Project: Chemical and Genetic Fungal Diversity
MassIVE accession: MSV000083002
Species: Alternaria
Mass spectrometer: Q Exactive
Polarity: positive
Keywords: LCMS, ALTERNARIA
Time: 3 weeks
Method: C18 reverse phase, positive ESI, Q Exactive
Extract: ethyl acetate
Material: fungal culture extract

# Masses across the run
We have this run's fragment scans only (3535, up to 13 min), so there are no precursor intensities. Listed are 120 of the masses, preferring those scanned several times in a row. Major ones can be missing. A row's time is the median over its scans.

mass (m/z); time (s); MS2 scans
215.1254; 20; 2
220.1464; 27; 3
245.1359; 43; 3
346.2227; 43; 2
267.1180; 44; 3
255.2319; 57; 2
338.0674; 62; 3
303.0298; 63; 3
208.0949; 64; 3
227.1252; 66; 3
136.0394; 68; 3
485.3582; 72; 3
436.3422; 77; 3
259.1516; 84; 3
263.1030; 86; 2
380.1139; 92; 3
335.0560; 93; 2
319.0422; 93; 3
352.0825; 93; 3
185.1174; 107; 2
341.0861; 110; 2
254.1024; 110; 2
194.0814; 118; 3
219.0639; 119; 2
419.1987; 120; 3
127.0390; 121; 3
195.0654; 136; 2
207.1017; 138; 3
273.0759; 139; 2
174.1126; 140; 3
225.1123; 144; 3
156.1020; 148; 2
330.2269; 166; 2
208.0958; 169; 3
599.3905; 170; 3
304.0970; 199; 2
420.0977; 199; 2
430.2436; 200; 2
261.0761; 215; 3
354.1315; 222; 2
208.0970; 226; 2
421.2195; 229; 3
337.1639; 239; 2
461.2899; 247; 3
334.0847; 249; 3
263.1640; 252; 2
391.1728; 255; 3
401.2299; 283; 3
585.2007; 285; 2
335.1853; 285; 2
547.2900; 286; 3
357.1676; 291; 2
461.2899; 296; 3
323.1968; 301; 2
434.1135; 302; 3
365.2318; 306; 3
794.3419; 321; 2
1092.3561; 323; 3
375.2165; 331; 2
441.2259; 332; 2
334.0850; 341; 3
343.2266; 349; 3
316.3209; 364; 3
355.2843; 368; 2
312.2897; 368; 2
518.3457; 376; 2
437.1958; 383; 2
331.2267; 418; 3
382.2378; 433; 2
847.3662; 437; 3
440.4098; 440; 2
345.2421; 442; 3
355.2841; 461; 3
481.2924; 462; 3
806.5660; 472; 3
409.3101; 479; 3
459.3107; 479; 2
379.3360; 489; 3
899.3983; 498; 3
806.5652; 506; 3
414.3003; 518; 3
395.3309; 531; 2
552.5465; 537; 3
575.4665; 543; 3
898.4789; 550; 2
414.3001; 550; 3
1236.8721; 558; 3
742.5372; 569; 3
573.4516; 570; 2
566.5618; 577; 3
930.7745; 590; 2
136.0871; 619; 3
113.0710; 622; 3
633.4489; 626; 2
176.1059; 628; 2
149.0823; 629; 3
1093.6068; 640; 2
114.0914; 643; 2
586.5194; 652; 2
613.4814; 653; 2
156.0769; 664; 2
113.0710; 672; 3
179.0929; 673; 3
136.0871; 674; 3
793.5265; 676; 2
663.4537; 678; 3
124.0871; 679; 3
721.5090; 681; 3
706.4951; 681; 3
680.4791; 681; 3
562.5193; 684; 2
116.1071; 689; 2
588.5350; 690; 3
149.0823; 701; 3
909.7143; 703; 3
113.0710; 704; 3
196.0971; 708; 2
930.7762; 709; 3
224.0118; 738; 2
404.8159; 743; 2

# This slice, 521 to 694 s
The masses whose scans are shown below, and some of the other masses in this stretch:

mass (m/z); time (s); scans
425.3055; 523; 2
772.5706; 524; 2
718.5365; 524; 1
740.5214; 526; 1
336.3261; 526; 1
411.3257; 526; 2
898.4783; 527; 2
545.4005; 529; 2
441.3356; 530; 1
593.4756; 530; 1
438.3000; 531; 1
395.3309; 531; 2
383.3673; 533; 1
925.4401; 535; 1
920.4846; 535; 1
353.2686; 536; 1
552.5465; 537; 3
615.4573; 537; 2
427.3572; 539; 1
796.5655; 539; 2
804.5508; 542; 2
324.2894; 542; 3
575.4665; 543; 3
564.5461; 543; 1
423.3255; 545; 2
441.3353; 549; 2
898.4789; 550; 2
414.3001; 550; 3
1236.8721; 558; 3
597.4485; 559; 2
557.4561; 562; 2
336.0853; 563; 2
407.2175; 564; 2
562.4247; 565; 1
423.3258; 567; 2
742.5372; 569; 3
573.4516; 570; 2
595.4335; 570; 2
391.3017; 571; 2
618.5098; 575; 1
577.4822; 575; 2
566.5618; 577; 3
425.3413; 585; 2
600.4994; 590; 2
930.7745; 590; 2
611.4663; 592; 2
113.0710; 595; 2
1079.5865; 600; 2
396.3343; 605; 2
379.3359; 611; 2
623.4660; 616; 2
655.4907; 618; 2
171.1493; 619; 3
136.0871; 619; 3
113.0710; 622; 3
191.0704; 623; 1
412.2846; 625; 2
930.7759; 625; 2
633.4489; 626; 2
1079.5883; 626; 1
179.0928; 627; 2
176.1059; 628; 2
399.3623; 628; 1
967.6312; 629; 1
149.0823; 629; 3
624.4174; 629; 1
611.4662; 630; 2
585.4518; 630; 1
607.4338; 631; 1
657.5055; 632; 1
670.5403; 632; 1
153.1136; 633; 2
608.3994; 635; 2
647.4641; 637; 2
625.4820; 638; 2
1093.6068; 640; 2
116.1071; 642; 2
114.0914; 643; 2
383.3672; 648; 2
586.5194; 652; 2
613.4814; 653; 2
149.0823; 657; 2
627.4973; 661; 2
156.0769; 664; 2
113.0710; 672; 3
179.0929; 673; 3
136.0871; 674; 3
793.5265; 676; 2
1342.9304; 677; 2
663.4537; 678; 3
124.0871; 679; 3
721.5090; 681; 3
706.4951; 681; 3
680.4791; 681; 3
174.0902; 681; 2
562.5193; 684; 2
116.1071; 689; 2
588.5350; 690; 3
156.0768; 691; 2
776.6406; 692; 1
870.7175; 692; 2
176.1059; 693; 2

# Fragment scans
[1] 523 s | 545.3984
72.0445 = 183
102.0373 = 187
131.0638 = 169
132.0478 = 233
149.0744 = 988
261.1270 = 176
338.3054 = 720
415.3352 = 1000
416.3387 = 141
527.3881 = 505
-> Ion C29H57N2O5S+, likely [M+H]+ of C29H56N2O5S; structure open. (p = 0.96). Class: Fatty Acyls.
Ranked candidates for C29H56N2O5S [M+H]+: 0.21 CCCCCCCCCCCCCCCCCC(=O)SCCNC(=O)CCNC(=O)C(O)C(C)(C)CO (in silico); 0.79 something else
Peaks: 72.0445 C3H6NO+; 102.0373 C4H8NS+; 131.0638 C5H11N2S+; 132.0478 C5H10NOS+; 149.0744 C5H13N2OS+; 338.3054 C21H40NO2+; 415.3352 C23H47N2O2S+; 527.3881 C29H55N2O4S+

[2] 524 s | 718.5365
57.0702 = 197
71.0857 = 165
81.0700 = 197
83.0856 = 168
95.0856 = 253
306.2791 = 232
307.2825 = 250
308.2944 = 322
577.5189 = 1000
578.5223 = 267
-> Level 3: PE 34:1 | C39H76NO8P | [M+H]+. Only the total of carbons and double bonds is known.
Peaks: 57.0702 C4H9+; 71.0857 C5H11+; 81.0700 C6H9+; 83.0856 C6H11+; 95.0856 C7H11+; 306.2791 C20H36NO+; 308.2944 C20H38NO+; 577.5189 C37H69O4+

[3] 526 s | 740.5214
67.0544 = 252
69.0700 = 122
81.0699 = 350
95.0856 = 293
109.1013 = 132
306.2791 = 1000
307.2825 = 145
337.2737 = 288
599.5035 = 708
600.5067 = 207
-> [M+Na]+ of PE 34:1, C39H76NO8P. Another ion of the same compound would help confirm this. (p = 0.91).
Peaks: 67.0544 C5H7+; 69.0700 C5H9+; 81.0699 C6H9+; 95.0856 C7H11+; 109.1013 C8H13+; 306.2791 C20H36NO+; 337.2737 C21H37O3+

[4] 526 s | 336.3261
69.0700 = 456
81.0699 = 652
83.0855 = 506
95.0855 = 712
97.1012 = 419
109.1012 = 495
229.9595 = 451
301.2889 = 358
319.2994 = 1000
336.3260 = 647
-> Ion C22H42NO+, likely [M+H]+ of C22H41NO; structure open. (p = 0.92).
Peaks: 69.0700 C5H9+; 81.0699 C6H9+; 83.0855 C6H11+; 95.0855 C7H11+; 97.1012 C7H13+; 109.1012 C8H13+; 301.2889 C22H37+; 319.2994 C22H39O+; 336.3260 C22H42NO+ (precursor)

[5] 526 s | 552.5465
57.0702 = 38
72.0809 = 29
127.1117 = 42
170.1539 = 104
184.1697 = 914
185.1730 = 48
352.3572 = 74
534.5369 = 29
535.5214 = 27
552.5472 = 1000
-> Ion C34H70N3O2+, likely [M+H]+ of C34H69N3O2; structure open. (p = 0.97). Class: Fatty Acyls.
Peaks: 57.0702 C4H9+; 127.1117 C8H15O+; 170.1539 C10H20NO+; 184.1697 C11H22NO+; 352.3572 C23H46NO+; 552.5472 C34H70N3O2+ (precursor)

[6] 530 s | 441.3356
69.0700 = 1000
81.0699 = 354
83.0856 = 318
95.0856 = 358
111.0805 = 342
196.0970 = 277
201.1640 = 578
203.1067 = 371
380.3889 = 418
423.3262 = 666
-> The ion is C29H45O3+. (p = 1.00).
Peaks: 69.0700 C5H9+; 81.0699 C6H9+; 83.0856 C6H11+; 95.0856 C7H11+; 111.0805 C7H11O+; 201.1640 C15H21+; 203.1067 C13H15O2+; 423.3262 C29H43O2+

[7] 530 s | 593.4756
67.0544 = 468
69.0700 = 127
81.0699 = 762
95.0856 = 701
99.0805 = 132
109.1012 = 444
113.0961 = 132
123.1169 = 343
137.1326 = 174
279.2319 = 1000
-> The ion is C36H65O6+. (p = 0.99).
Peaks: 67.0544 C5H7+; 69.0700 C5H9+; 81.0699 C6H9+; 95.0856 C7H11+; 99.0805 C6H11O+; 109.1012 C8H13+; 113.0961 C7H13O+; 123.1169 C9H15+; 137.1326 C10H17+; 279.2319 C18H31O2+

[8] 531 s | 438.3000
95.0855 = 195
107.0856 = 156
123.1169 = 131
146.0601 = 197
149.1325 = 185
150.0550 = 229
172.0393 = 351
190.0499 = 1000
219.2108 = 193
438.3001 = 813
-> Ion C28H40NO3+, likely [M+H]+ of C28H39NO3; structure open. (p = 0.91).
Peaks: 95.0855 C7H11+; 107.0856 C8H11+; 123.1169 C9H15+; 146.0601 C9H8NO+; 149.1325 C11H17+; 150.0550 C8H8NO2+; 172.0393 C10H6NO2+; 190.0499 C10H8NO3+; 219.2108 C16H27+; 438.3001 C28H40NO3+ (precursor)

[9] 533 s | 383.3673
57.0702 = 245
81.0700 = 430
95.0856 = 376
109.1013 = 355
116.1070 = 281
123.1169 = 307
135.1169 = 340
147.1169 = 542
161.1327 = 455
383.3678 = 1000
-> The ion is C28H47+. (p = 1.00). Class: Steroids and steroid derivatives.
Ranked candidates: 0.26 Campesterol, CC(C)C(C)CCC(C)C1CCC2C3CC=C4CC(O)CCC4(C)C3CCC12C as [M+H-H2O]+; 0.04 6alpha-hydroxycampestanol, CC(C)C(C)CCC(C)C1CCC2C3CC(O)C4CC(O)CCC4(C)C3CCC12C as [M+H-2H2O]+; 0.70 something else
Peaks: 57.0702 C4H9+; 81.0700 C6H9+; 95.0856 C7H11+; 109.1013 C8H13+; 123.1169 C9H15+; 135.1169 C10H15+; 147.1169 C11H15+; 161.1327 C12H17+; 383.3678 C28H47+ (precursor)

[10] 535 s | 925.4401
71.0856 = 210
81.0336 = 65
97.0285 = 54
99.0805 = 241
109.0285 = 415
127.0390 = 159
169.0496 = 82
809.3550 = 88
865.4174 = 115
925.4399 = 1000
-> Ion C44H70NaO19+, likely [M+Na]+ of C44H70O19; structure open. (p = 0.91).
Peaks: 71.0856 C5H11+; 81.0336 C5H5O+; 97.0285 C5H5O2+; 99.0805 C6H11O+; 109.0285 C6H5O2+; 127.0390 C6H7O3+; 169.0496 C8H9O4+; 809.3550 C38H58NaO17+; 865.4174 C42H66NaO17+; 925.4399 C44H70NaO19+ (precursor)

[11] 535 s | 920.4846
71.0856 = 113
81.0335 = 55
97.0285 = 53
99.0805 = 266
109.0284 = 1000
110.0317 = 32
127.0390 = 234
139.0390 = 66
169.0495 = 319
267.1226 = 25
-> Appears at about the same time as scan 10, and together they fit one molecule, C44H70O19, as [M+Na]+ there and [M+NH4]+ here. So this ion is probably C44H74NO19+.
Peaks: 71.0856 C5H11+; 81.0335 C5H5O+; 97.0285 C5H5O2+; 99.0805 C6H11O+; 109.0284 C6H5O2+; 127.0390 C6H7O3+; 139.0390 C7H7O3+; 169.0495 C8H9O4+

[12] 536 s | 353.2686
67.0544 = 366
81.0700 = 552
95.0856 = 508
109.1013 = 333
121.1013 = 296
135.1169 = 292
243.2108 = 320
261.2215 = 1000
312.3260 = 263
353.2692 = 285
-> The ion is C21H37O4+. (p = 1.00). Class: Fatty Acyls.
Peaks: 67.0544 C5H7+; 81.0700 C6H9+; 95.0856 C7H11+; 109.1013 C8H13+; 121.1013 C9H13+; 135.1169 C10H15+; 243.2108 C18H27+; 261.2215 C18H29O+; 353.2692 C21H37O4+ (precursor)

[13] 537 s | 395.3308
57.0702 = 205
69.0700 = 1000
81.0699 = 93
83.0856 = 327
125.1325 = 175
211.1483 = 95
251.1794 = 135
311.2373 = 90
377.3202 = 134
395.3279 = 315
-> Ion C28H43O+, likely [M+H]+ of C28H42O; structure open. (p = 0.77). Class: Steroids and steroid derivatives.
Ranked candidates: 0.34 CC(C)C(C)C=CC(C)C1CC=C2C3=C(CCC21C)C1(C)CCC(O)CC1=CC3 as [M+H]+; 0.14 Cerevisterol, CC(C)C(C)C=CC(C)C1CCC2C3=CC(O)C4(O)CC(O)CCC4(C)C3CCC21C as [M+H-2H2O]+; 0.52 something else
Peaks: 57.0702 C4H9+; 69.0700 C5H9+; 81.0699 C6H9+; 83.0856 C6H11+; 125.1325 C9H17+; 211.1483 C16H19+; 251.1794 C19H23+; 311.2373 C22H31O+; 377.3202 C28H41+; 395.3279 C28H43O+ (precursor)

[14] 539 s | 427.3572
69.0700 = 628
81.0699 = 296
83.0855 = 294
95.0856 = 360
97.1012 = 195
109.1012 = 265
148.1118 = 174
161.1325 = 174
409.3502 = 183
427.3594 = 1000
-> Ion C29H47O2+, likely [M+H]+ of C29H46O2; structure open. (p = 0.92). Class: Steroids and steroid derivatives.
Peaks: 69.0700 C5H9+; 81.0699 C6H9+; 83.0855 C6H11+; 95.0856 C7H11+; 97.1012 C7H13+; 109.1012 C8H13+; 161.1325 C12H17+; 427.3594 C29H47O2+ (precursor)

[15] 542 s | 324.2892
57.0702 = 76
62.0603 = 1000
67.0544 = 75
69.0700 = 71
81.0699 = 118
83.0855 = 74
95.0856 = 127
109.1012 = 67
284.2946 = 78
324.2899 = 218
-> [M+H]+ of NAE 18:2, C20H37NO2. (p = 0.96).
Peaks: 57.0702 C4H9+; 62.0603 C2H8NO+; 67.0544 C5H7+; 69.0700 C5H9+; 81.0699 C6H9+; 83.0855 C6H11+; 95.0856 C7H11+; 109.1012 C8H13+; 324.2899 C20H38NO2+ (precursor)

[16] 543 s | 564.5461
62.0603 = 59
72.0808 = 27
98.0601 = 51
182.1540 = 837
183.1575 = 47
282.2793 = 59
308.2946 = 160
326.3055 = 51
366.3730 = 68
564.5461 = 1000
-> Tentative composition C35H70N3O2+. Another ion of the same compound would help confirm this. (p = 0.61).
Peaks: 62.0603 C2H8NO+; 98.0601 C5H8NO+; 182.1540 C11H20NO+; 282.2793 C18H36NO+; 308.2946 C20H38NO+; 326.3055 C20H40NO2+; 366.3730 C24H48NO+; 564.5461 C35H70N3O2+ (precursor)

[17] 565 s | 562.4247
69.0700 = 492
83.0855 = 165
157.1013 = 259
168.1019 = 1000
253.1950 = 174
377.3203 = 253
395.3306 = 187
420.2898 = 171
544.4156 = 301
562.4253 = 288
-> Precursor ion composition C37H56NO3+; no structure assigned.
Peaks: 69.0700 C5H9+; 83.0855 C6H11+; 157.1013 C12H13+; 168.1019 C9H14NO2+; 253.1950 C19H25+; 377.3203 C28H41+; 395.3306 C28H43O+; 420.2898 C28H38NO2+; 544.4156 C37H54NO2+; 562.4253 C37H56NO3+ (precursor)

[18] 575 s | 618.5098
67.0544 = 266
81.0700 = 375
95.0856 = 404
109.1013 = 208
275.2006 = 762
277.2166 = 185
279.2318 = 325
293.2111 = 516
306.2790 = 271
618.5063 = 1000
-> Tentative composition C38H68NO5+. Another ion of the same compound would help confirm this. (p = 0.62).
Peaks: 67.0544 C5H7+; 81.0700 C6H9+; 95.0856 C7H11+; 109.1013 C8H13+; 275.2006 C18H27O2+; 277.2166 C18H29O2+; 279.2318 C18H31O2+; 293.2111 C18H29O3+; 306.2790 C20H36NO+; 618.5063 C38H68NO5+ (precursor)

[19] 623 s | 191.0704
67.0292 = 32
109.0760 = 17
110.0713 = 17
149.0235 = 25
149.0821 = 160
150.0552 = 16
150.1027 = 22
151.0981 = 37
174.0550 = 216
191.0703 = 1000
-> Tentative composition C11H11O3+. Another ion of the same compound would help confirm this.

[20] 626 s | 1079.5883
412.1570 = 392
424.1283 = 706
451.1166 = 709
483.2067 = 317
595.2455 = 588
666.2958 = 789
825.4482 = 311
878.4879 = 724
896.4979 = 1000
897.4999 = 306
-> Tentative composition C51H83N8O17+. (p = 0.51)

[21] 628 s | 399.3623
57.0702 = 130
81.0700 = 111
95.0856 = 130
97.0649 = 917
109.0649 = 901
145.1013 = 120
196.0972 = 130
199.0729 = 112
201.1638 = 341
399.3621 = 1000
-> [M+H]+ of C28H46O; best candidate, uncertain: campest-4-en-3-one, CC(C)C(C)CCC(C)C1CCC2C3CCC4=CC(=O)CCC4(C)C3CCC12C. (p = 0.67). Class: Steroids and steroid derivatives.
Ranked candidates for C28H46O [M+H]+: 0.67 campest-4-en-3-one, CC(C)C(C)CCC(C)C1CCC2C3CCC4=CC(=O)CCC4(C)C3CCC12C; 0.03 CCC(C)CCCC(C)C1CCC2C3CCC4=CC(=O)CCC4(C)C3CCC12C; 0.30 something else
Peaks: 57.0702 C4H9+; 81.0700 C6H9+; 95.0856 C7H11+; 97.0649 C6H9O+; 109.0649 C7H9O+; 145.1013 C11H13+; 201.1638 C15H21+; 399.3621 C28H47O+ (precursor)

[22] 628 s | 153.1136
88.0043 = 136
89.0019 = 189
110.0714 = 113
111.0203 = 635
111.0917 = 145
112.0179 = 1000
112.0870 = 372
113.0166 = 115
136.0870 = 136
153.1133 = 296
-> The ion is C7H13N4+. Much of the strong signal is not assigned to this ion.

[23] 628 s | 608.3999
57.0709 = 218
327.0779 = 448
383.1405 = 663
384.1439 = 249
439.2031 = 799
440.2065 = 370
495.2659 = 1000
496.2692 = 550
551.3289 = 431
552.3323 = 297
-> The ion is C31H54N5O7+. This scan alone may not settle the call.

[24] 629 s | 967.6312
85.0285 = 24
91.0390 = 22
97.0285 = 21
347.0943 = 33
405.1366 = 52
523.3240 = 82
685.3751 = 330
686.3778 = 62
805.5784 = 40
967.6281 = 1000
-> Losses from the precursor: C6H10O5 to 805.5784. Small ions: 97.0285 C5H5O2+, 91.0390 C3H7O3+, 85.0285 C4H5O2+.

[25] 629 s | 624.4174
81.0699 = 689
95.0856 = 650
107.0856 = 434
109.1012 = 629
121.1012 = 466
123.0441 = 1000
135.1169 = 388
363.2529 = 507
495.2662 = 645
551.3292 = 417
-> Tentative composition C38H59NO4P+. Another ion of the same compound would help confirm this. (p = 0.76).
Peaks: 81.0699 C6H9+; 95.0856 C7H11+; 107.0856 C8H11+; 109.1012 C8H13+; 121.1012 C9H13+; 135.1169 C10H15+; 495.2662 C30H40O4P+; 551.3292 C34H48O4P+

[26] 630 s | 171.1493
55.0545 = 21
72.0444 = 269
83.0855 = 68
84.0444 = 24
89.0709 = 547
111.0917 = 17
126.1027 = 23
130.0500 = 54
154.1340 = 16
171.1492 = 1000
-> Ion C9H19N2O+, likely [M+H]+ of C9H18N2O; structure open. (p = 0.89).
Ranked candidates for C9H18N2O [M+H]+: 0.25 3-Cyclohexyl-1,1-dimethylurea, CN(C)C(=O)NC1CCCCC1; 0.75 something else
Peaks: 72.0444 C3H6NO+; 83.0855 C6H11+; 84.0444 C4H6NO+; 89.0709 C3H9N2O+; 171.1492 C9H19N2O+ (precursor)

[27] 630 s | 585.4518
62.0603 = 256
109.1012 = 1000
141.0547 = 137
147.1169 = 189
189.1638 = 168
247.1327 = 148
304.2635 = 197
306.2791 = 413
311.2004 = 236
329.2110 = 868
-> Ion C37H61O5+, likely [M+H]+ of C37H60O5; structure open. (p = 0.76).
Peaks: 109.1012 C8H13+; 141.0547 C7H9O3+; 147.1169 C11H15+; 189.1638 C14H21+; 247.1327 C15H19O3+; 311.2004 C21H27O2+; 329.2110 C21H29O3+

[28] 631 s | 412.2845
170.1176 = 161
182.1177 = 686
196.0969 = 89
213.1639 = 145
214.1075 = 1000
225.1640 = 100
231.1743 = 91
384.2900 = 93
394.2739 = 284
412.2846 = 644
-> The ion is C26H38NO3+. (p = 0.99). Class: Prenol lipids.
Peaks: 170.1176 C9H16NO2+; 182.1177 C10H16NO2+; 196.0969 C10H14NO3+; 213.1639 C16H21+; 225.1640 C17H21+; 231.1743 C16H23O+; 384.2900 C25H38NO2+; 394.2739 C26H36NO2+; 412.2846 C26H38NO3+ (precursor)

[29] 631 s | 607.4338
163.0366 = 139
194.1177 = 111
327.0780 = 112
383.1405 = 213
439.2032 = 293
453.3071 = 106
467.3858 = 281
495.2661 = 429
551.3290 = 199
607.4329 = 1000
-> Appears at about the same time as scan 27, and the two masses fit one molecule, C37H60O5, as [M+H]+ there and [M+Na]+ here. So this ion is probably C37H60NaO5+.

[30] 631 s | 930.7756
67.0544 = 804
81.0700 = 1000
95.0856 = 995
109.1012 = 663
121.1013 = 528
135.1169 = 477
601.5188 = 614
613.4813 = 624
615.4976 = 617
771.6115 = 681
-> Ion C57H104NO8+, likely [M+NH4]+ of C57H100O8; structure open. (p = 0.88).
Peaks: 67.0544 C5H7+; 81.0700 C6H9+; 95.0856 C7H11+; 109.1012 C8H13+; 121.1013 C9H13+; 135.1169 C10H15+; 601.5188 C39H69O4+; 613.4813 C39H65O5+; 615.4976 C39H67O5+; 771.6115 C48H83O7+

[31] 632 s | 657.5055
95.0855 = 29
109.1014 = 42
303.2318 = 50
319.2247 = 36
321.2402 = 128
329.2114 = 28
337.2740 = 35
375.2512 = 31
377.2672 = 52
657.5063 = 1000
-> Tentative composition C39H70NaO6+.
Peaks: 95.0855 C7H11+; 109.1014 C8H13+; 303.2318 C20H31O2+; 319.2247 C18H32NaO3+; 321.2402 C18H34NaO3+; 329.2114 C21H29O3+; 337.2740 C21H37O3+; 375.2512 C21H36NaO4+; 377.2672 C21H38NaO4+; 657.5063 C39H70NaO6+ (precursor)

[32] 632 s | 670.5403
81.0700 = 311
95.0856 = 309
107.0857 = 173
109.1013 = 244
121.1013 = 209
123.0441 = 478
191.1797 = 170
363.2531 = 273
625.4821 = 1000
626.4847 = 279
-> Losses from the precursor: C2H7N to 625.4821. Small ions: 123.0441 C7H7O2+, 121.1013 C9H13+, 109.1013 C8H13+, 107.0857 C8H11+, 95.0856 C7H11+, 81.0700 C6H9+.

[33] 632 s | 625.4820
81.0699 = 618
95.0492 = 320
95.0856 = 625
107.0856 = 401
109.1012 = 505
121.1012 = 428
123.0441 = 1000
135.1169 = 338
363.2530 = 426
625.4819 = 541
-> The ion is C40H65O5+. This scan alone may not settle the call. (p = 0.91).
Peaks: 81.0699 C6H9+; 95.0492 C6H7O+; 95.0856 C7H11+; 107.0856 C8H11+; 109.1012 C8H13+; 121.1012 C9H13+; 123.0441 C7H7O2+; 135.1169 C10H15+; 363.2530 C22H35O4+; 625.4819 C40H65O5+ (precursor)

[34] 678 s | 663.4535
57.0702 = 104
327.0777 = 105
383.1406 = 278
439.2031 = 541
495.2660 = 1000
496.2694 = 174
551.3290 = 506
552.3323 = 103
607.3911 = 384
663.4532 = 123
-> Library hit: Tris(2,4-di-tert-butylphenyl)phosphate; C42H63O4P; [M+H]+; CC(C)(C)c1ccc(OP(=O)(Oc2ccc(C(C)(C)C)cc2C(C)(C)C)Oc2ccc(C(C)(C)C)cc2C(C)(C)C)c(C(C)(C)C)c1. A positional isomer or stereoisomer could give the same spectrum. Belongs to Organic phosphoric acids and derivatives.
Peaks: 327.0777 C18H16O4P+; 383.1406 C22H24O4P+; 439.2031 C26H32O4P+; 495.2660 C30H40O4P+; 551.3290 C34H48O4P+; 607.3911 C38H56O4P+; 663.4532 C42H64O4P+ (precursor)

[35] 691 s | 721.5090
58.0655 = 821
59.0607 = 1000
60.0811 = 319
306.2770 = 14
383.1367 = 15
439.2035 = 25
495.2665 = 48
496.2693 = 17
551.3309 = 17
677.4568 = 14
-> Small ions: 60.0811 C3H10N+, 59.0607 C2H7N2+, 58.0655 C3H8N+.

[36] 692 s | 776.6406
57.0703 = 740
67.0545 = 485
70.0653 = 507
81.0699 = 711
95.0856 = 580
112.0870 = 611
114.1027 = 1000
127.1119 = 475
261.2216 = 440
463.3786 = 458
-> Small ions: 127.1119 C8H15O+, 114.1027 C5H12N3+, 112.0870 C5H10N3+, 95.0856 C7H11+, 81.0699 C6H9+, 70.0653 C4H8N+, 67.0545 C5H7+, 57.0703 C4H9+. Commonly read as 70.0653 (proline immonium), though other structures fit.

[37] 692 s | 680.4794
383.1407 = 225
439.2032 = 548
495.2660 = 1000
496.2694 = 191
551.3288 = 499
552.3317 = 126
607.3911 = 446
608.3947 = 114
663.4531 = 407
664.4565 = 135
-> This mass peaks at the same time as that of scan 34, and together they fit one molecule, C42H63O4P, as [M+H]+ there and [M+NH4]+ here. Likely Tris(2,4-di-tert-butylphenyl)phosphate, CC(C)(C)c1ccc(OP(=O)(Oc2ccc(C(C)(C)C)cc2C(C)(C)C)Oc2ccc(C(C)(C)C)cc2C(C)(C)C)c(C(C)(C)C)c1 (C42H63O4P, [M+NH4]+). (p = 0.86). Class: Organic phosphoric acids and derivatives.
Ranked candidates for C42H63O4P [M+NH4]+: 0.86 Tris(2,4-di-tert-butylphenyl)phosphate, CC(C)(C)c1ccc(OP(=O)(Oc2ccc(C(C)(C)C)cc2C(C)(C)C)Oc2ccc(C(C)(C)C)cc2C(C)(C)C)c(C(C)(C)C)c1; 0.14 something else
Peaks: 383.1407 C22H24O4P+; 439.2032 C26H32O4P+; 495.2660 C30H40O4P+; 551.3288 C34H48O4P+; 607.3911 C38H56O4P+; 663.4531 C42H64O4P+

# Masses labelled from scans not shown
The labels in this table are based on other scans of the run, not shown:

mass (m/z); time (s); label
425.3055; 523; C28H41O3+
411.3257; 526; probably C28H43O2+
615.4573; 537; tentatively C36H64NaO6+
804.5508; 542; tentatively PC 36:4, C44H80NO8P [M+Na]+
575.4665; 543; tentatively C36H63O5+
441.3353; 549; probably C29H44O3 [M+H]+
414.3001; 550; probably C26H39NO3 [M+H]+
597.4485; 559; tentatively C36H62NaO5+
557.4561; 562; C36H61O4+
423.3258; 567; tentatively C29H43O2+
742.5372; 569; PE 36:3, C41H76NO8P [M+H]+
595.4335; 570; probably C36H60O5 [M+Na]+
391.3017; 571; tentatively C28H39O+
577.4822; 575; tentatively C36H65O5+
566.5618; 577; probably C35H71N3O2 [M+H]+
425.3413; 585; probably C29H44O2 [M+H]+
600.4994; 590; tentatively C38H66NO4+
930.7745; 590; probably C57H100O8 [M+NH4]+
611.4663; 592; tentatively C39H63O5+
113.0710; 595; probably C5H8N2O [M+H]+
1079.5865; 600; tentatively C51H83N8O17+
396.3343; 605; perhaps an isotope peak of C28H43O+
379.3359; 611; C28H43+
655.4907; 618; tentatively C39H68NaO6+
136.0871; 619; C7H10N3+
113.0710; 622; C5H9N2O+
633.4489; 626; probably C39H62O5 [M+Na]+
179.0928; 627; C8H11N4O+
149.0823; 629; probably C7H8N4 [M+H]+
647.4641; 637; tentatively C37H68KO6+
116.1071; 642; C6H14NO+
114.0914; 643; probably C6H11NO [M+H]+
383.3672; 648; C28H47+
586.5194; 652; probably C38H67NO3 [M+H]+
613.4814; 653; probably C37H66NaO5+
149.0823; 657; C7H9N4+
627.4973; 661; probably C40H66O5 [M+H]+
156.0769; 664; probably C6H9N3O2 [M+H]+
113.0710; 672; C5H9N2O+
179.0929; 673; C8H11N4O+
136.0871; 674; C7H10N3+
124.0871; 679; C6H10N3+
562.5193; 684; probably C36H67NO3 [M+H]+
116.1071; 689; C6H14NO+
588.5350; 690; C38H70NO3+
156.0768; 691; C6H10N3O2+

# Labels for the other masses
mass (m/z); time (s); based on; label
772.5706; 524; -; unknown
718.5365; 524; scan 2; PE 34:1, C39H76NO8P [M+H]+
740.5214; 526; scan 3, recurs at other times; likely PE 34:1, C39H76NO8P [M+Na]+ (perhaps background, or a peak's tail)
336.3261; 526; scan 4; probably C22H41NO [M+H]+
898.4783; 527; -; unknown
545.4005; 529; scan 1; probably C29H56N2O5S [M+H]+
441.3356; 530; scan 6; C29H45O3+
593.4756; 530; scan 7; C36H65O6+
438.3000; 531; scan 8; probably C28H39NO3 [M+H]+
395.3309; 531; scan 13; probably C28H42O [M+H]+
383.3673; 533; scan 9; C28H47+
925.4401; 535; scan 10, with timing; probably [M+Na]+ of the molecule that gives 920.4846 (C44H70O19)
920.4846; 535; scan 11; probably C44H70O19 [M+NH4]+
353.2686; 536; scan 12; C21H37O4+
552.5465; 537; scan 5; probably C34H69N3O2 [M+H]+
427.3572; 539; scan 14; probably C29H46O2 [M+H]+
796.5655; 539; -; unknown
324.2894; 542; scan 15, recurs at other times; NAE 18:2, C20H37NO2 [M+H]+ (perhaps background, or a peak's tail)
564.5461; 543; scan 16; tentatively C35H70N3O2+
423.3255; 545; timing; probably [M+H-H2O]+ of the molecule that gives 441.3353 (C29H44O3)
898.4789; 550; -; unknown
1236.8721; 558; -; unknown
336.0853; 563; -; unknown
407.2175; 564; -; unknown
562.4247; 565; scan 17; C37H56NO3+
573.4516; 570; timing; probably [M+H]+ of the molecule that gives 595.4335 (C36H60O5)
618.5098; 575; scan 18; tentatively C38H68NO5+
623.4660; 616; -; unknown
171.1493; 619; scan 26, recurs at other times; probably C9H18N2O [M+H]+ (perhaps background, or a peak's tail)
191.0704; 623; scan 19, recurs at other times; tentatively C11H11O3+ (perhaps background, or a peak's tail)
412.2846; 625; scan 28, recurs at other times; C26H38NO3+ (perhaps background, or a peak's tail)
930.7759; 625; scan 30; probably C57H100O8 [M+NH4]+
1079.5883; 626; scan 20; tentatively C51H83N8O17+
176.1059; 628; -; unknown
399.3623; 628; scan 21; tentatively campest-4-en-3-one, C28H46O [M+H]+
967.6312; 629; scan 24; unknown
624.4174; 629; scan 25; tentatively C38H59NO4P+
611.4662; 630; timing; probably [M+H]+ of the molecule that gives 633.4489 (C39H62O5)
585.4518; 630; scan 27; probably C37H60O5 [M+H]+
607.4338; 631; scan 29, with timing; probably [M+Na]+ of the molecule that gives 585.4518 (C37H60O5)
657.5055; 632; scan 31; tentatively C39H70NaO6+
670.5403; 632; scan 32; unknown
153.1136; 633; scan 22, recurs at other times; probably C7H13N4+ (the spectrum may be mixed) (perhaps background, or a peak's tail)
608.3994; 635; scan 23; probably C31H54N5O7+
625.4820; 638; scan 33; probably C40H65O5+
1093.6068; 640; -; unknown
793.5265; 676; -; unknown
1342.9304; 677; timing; probably [2M+NH4]+ of the molecule that gives 663.4537 (putatively Tris(2,4-di-tert-butylphenyl)phosphate), usually a lab contaminant
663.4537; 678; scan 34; putatively Tris(2,4-di-tert-butylphenyl)phosphate, C42H63O4P [M+H]+, usually a lab contaminant
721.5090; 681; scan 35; unknown
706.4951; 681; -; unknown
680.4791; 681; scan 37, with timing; probably [M+NH4]+ of the molecule that gives 663.4537 (putatively Tris(2,4-di-tert-butylphenyl)phosphate), usually a lab contaminant
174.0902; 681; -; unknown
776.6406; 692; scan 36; unknown
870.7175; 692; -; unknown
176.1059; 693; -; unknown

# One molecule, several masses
- At 535 s, 2 masses probably come from one molecule, C44H70O19: 920.4846 [M+NH4]+ and 925.4401 [M+Na]+.
- At 549 s, 2 masses probably come from one molecule, C29H44O3: 441.3353 [M+H]+ and 423.3255 [M+H-H2O]+.
- At 570 s, 2 masses probably come from one molecule, C36H60O5: 595.4335 [M+Na]+ and 573.4516 [M+H]+.
- At 626 s, 2 masses probably come from one molecule, C39H62O5: 633.4489 [M+Na]+ and 611.4662 [M+H]+.
- At 630 s, 2 masses probably come from one molecule, C37H60O5: 585.4518 [M+H]+ and 607.4338 [M+Na]+.
- At 678 s, 3 masses probably come from one molecule, putatively Tris(2,4-di-tert-butylphenyl)phosphate (C42H63O4P), usually a lab contaminant: 663.4537 [M+H]+, 680.4791 [M+NH4]+ and 1342.9304 [2M+NH4]+.